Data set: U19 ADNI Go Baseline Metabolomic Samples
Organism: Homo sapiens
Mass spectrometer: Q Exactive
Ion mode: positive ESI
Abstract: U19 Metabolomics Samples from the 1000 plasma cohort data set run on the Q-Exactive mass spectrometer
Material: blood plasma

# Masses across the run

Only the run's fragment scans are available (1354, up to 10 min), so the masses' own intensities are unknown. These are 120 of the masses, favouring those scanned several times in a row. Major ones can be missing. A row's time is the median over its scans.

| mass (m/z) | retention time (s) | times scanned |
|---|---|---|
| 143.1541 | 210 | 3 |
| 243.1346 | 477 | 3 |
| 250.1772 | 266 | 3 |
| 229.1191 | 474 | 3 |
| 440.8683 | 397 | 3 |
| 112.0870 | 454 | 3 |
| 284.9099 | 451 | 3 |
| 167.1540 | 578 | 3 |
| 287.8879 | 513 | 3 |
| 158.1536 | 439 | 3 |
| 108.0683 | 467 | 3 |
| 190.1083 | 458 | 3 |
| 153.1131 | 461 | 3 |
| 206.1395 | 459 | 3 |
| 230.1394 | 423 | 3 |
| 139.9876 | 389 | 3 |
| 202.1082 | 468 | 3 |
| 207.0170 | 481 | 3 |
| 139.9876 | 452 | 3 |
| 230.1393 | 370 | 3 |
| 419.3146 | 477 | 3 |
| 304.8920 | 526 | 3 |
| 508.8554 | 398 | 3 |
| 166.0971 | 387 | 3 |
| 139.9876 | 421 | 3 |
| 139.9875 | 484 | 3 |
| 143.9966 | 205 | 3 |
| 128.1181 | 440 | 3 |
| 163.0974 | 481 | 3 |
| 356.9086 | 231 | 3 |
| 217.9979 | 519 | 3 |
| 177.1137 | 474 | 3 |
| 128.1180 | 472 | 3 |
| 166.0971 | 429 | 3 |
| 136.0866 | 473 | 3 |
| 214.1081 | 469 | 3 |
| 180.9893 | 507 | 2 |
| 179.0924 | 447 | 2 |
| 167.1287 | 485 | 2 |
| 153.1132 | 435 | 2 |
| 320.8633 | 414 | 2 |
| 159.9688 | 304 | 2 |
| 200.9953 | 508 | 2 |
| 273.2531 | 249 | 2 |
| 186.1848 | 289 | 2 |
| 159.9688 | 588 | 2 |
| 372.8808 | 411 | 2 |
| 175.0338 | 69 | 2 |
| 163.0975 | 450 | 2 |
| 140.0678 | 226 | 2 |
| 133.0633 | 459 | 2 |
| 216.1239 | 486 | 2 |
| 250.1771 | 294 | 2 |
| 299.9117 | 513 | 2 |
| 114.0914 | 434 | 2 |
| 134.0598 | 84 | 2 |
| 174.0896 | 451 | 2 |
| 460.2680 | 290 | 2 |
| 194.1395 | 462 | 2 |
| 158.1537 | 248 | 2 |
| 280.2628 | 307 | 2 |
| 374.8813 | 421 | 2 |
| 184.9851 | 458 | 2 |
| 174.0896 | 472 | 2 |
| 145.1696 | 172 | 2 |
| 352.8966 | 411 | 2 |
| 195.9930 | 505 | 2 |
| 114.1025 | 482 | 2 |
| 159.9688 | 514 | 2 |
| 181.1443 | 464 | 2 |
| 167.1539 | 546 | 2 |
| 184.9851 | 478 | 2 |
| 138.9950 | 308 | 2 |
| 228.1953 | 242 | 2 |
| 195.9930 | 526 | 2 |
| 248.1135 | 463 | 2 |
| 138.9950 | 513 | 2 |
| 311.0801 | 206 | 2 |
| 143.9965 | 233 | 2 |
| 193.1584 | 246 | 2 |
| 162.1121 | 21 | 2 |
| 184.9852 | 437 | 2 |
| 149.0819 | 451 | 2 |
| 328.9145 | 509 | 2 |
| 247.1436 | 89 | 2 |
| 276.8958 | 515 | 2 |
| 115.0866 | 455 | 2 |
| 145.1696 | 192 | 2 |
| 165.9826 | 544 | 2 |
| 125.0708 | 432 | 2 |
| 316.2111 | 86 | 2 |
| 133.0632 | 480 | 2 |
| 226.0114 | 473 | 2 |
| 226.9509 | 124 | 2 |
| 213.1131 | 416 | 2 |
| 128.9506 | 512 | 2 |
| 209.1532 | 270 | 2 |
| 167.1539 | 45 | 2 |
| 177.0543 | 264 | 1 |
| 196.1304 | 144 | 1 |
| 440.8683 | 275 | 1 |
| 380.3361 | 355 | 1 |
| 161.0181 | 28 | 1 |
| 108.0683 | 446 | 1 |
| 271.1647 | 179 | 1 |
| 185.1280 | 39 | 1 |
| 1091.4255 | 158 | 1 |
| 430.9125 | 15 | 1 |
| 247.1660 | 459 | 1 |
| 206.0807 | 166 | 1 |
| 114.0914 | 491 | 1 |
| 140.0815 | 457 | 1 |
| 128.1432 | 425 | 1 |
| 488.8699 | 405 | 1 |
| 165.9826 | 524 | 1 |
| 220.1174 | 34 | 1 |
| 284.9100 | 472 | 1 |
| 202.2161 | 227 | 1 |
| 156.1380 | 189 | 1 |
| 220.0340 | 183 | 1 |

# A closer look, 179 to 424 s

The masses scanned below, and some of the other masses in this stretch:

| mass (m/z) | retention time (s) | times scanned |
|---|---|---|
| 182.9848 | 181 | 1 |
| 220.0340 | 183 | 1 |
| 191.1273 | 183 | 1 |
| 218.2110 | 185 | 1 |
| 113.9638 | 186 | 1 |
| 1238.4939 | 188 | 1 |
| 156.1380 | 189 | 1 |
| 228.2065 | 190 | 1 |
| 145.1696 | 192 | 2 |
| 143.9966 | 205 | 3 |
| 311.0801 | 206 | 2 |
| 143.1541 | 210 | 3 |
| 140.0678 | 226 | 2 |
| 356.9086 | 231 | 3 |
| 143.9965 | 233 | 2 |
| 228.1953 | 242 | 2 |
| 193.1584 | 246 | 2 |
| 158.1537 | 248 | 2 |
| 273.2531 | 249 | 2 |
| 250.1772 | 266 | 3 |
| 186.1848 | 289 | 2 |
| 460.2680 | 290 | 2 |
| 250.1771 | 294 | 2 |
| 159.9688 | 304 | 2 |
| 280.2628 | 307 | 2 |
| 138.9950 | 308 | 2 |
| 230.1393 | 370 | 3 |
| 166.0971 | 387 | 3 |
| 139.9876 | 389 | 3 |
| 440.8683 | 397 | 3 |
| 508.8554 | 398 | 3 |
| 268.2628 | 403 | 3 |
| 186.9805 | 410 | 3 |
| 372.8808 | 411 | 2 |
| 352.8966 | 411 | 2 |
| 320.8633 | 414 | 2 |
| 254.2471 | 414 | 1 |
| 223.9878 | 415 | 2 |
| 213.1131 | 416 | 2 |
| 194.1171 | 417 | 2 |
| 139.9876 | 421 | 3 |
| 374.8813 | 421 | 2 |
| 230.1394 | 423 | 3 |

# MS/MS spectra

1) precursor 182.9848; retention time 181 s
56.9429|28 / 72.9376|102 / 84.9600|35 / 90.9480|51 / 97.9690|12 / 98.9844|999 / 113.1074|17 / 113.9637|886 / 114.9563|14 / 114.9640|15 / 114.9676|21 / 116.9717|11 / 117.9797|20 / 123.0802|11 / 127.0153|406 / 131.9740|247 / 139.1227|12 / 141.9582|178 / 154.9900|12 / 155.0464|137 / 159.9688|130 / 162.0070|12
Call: Likely inorganic or metal-containing ion.

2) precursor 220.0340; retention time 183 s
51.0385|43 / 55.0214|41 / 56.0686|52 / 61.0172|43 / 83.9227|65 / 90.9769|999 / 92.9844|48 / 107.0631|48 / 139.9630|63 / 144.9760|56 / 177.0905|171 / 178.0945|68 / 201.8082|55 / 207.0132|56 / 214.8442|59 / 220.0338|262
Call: Likely inorganic or metal-containing ion. A better scan would help confirm this.

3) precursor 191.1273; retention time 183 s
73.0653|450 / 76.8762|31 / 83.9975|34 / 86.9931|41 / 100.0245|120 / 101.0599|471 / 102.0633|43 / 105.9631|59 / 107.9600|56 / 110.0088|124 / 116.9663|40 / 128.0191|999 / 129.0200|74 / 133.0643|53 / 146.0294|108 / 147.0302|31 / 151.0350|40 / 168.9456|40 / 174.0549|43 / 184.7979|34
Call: Likely formula C9H18O4 ([M+H]+, ion C9H19O4+). Some main peaks are unassigned, so the spectrum may be mixed.

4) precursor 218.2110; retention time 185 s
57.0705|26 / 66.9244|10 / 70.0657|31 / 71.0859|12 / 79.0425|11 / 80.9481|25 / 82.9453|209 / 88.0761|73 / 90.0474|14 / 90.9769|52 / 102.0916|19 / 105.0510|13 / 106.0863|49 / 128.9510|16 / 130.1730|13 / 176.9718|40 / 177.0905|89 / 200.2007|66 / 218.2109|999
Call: The ion is C12H28NO2+.

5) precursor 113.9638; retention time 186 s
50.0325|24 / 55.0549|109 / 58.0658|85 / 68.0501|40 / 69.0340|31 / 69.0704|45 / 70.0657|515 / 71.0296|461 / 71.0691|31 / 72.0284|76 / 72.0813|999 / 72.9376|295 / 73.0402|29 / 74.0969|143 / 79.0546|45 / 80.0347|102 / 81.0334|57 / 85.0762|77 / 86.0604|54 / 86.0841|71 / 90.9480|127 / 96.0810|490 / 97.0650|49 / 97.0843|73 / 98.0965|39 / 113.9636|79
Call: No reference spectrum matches. Formula: undetermined.

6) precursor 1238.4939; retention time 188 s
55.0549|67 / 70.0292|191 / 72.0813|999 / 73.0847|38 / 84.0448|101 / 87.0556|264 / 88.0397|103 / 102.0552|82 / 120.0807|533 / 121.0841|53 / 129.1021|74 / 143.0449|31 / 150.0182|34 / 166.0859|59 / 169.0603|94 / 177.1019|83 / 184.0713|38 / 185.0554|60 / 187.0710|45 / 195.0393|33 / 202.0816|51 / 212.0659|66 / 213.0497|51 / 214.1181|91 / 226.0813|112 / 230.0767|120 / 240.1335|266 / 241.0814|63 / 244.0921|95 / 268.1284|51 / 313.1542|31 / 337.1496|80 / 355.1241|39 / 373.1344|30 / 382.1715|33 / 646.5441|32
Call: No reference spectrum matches. Formula: undetermined. Low-mass fragments fit 169.0603 C7H9N2O3+, 129.1021 C6H13N2O+, 120.0807 C8H10N+, 102.0552 C4H8NO2+, 88.0397 C3H6NO2+, 87.0556 C3H7N2O+, 84.0448 C4H6NO+. Commonly read as 120.0807 (phenylalanine immonium), though other structures fit.

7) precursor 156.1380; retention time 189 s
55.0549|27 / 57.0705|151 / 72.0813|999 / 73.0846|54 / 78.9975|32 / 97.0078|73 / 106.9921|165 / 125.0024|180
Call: Likely formula C9H17NO ([M+H]+, ion C9H18NO+).
Peaks: 57.0705: C4H9+ (loss of C5H9NO) | 72.0813: C4H10N+ (loss of C5H8O)

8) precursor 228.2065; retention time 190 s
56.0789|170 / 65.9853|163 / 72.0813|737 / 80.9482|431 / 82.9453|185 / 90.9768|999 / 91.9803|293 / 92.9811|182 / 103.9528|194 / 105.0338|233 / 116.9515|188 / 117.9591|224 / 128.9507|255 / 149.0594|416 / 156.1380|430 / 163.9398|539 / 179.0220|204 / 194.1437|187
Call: Best ion formula, uncertain: C12H26N3O+. A better scan would help confirm this.

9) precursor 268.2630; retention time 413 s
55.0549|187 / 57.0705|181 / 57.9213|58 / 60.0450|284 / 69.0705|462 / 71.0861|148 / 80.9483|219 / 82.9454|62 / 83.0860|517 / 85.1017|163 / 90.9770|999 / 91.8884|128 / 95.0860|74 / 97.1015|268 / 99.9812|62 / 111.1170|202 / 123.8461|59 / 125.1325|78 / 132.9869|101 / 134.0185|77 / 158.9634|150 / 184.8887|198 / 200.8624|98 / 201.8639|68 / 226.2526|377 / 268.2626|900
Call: Best ion formula, uncertain: C17H34NO+.
Peaks: 55.0549: C4H7+ | 57.0705: C4H9+ | 60.0450: C2H6NO+ | 69.0705: C5H9+ (loss of C12H25NO) | 71.0861: C5H11+ (loss of C12H23NO) | 83.0860: C6H11+ (loss of C11H23NO) | 85.1017: C6H13+ (loss of C11H21NO) | 95.0860: C7H11+ (loss of C10H23NO) | 97.1015: C7H13+ (loss of C10H21NO) | 111.1170: C8H15+ (loss of C9H19NO) | 125.1325: C9H17+ (loss of C8H17NO) | 226.2526: C15H32N+ (loss of C2H2O) | 268.2626: C17H34NO+ (precursor)
Ranked candidates for C17H33NO [M+H]+: N-[(E)-pentadec-2-enyl]acetamide, CCCCCCCCCCCCC=CCNC(C)=O: 37% | other: 63%

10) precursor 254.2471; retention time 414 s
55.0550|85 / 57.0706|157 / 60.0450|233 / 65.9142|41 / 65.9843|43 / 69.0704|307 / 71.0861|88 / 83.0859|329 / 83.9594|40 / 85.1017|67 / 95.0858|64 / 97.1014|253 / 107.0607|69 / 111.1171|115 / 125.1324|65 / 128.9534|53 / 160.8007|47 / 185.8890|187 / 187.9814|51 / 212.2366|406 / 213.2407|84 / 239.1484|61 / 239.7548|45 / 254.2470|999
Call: Likely formula C16H31NO ([M+H]+, ion C16H32NO+).
Peaks: 55.0550: C4H7+ (loss of C12H25NO) | 57.0706: C4H9+ (loss of C12H23NO) | 60.0450: C2H6NO+ (loss of C14H26) | 69.0704: C5H9+ (loss of C11H23NO) | 71.0861: C5H11+ (loss of C11H21NO) | 83.0859: C6H11+ (loss of C10H21NO) | 85.1017: C6H13+ (loss of C10H19NO) | 95.0858: C7H11+ (loss of C9H21NO) | 97.1014: C7H13+ (loss of C9H19NO) | 111.1171: C8H15+ (loss of C8H17NO) | 125.1324: C9H17+ (loss of C7H15NO) | 212.2366: C14H30N+ (loss of C2H2O) | 254.2470: C16H32NO+ (precursor)

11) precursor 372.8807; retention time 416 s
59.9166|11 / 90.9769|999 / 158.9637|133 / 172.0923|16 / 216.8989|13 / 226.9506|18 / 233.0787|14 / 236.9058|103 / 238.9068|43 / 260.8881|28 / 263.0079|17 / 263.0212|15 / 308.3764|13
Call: Likely inorganic or metal-containing ion.

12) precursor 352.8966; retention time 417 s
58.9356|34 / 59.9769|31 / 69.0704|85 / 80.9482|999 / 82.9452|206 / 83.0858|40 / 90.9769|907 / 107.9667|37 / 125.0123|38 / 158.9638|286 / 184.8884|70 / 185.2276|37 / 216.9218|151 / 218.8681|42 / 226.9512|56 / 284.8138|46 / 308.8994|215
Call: Likely inorganic or metal-containing ion.

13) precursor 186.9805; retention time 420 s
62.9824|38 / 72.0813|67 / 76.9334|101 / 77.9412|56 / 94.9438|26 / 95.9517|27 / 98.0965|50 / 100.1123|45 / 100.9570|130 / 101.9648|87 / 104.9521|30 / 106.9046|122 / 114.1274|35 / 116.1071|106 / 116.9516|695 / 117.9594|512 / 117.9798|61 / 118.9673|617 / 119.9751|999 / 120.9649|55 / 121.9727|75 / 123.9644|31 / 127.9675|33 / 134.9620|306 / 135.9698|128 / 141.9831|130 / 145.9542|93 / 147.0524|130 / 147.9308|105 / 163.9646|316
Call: Likely inorganic or metal-containing ion.

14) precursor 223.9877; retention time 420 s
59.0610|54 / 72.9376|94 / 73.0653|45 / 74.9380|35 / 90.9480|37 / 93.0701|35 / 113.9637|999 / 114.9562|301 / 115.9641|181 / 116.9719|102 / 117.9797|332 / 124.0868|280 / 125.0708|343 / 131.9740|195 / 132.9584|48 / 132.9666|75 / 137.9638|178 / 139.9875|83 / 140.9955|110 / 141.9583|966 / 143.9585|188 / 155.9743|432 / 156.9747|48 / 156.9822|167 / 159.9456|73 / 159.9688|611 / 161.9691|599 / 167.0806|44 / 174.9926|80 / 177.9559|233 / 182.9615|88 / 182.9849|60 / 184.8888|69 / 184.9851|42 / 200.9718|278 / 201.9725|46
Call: Likely inorganic or metal-containing ion.

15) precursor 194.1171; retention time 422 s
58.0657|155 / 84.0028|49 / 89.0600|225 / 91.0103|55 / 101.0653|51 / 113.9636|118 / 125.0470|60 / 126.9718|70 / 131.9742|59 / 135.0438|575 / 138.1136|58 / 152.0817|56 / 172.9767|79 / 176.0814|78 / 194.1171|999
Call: Best ion formula, uncertain: C11H16NO2+.
Peaks: 58.0657: C3H8N+ (loss of C8H8O2) | 125.0470: C6H7NO2+• | 135.0438: C8H7O2+ (loss of C3H9N) | 194.1171: C11H16NO2+ (precursor)
Ranked candidates: 1,3-Benzodioxolylbutanamine, CCC(N)Cc1ccc2c(c1)OCO2 as [M+H]+: 11% | (3-carboxyphenyl)methyl-trimethylazanium, C[N+](C)(C)Cc1cccc(C(=O)O)c1 as [M]+: 5% | other: 84%

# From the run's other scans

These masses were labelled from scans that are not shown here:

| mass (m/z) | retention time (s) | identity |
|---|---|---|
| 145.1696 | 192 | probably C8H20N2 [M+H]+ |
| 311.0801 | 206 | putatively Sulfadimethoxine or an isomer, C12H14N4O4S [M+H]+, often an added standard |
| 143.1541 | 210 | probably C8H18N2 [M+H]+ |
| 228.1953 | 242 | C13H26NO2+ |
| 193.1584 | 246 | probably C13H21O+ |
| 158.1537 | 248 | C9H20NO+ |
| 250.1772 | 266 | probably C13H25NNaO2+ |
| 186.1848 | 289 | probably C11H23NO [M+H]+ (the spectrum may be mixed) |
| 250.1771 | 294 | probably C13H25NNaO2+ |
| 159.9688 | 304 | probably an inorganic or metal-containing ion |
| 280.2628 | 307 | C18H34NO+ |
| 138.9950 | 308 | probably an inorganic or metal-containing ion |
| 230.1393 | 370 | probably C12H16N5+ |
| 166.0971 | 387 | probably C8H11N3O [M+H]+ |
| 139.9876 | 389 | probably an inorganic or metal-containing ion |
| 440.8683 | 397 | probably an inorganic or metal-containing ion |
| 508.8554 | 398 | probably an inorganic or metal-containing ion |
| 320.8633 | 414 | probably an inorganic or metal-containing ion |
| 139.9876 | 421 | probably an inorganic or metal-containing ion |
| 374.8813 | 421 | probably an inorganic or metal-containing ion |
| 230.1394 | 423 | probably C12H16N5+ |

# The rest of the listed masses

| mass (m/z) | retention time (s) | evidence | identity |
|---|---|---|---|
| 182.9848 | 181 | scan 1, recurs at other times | probably an inorganic or metal-containing ion (perhaps background, or a peak's tail) |
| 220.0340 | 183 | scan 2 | probably an inorganic or metal-containing ion |
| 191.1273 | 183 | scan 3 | probably C9H18O4 [M+H]+ (the spectrum may be mixed) |
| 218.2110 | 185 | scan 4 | probably C12H28NO2+ |
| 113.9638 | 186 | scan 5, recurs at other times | unknown (perhaps background, or a peak's tail) |
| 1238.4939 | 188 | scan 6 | unknown |
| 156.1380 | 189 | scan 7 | probably C9H17NO [M+H]+ |
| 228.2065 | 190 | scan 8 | tentatively C12H26N3O+ |
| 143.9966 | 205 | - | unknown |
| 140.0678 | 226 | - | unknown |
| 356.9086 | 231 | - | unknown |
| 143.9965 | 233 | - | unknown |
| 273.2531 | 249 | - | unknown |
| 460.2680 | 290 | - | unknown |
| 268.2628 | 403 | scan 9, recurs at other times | tentatively C17H34NO+ (perhaps background, or a peak's tail) |
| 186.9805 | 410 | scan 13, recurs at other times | probably an inorganic or metal-containing ion (perhaps background, or a peak's tail) |
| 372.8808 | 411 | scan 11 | probably an inorganic or metal-containing ion |
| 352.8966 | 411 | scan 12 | probably an inorganic or metal-containing ion |
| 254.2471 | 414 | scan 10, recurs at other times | probably C16H31NO [M+H]+ (perhaps background, or a peak's tail) |
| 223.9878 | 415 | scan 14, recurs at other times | probably an inorganic or metal-containing ion (perhaps background, or a peak's tail) |
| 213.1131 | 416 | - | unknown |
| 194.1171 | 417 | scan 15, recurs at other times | tentatively C11H16NO2+ (perhaps background, or a peak's tail) |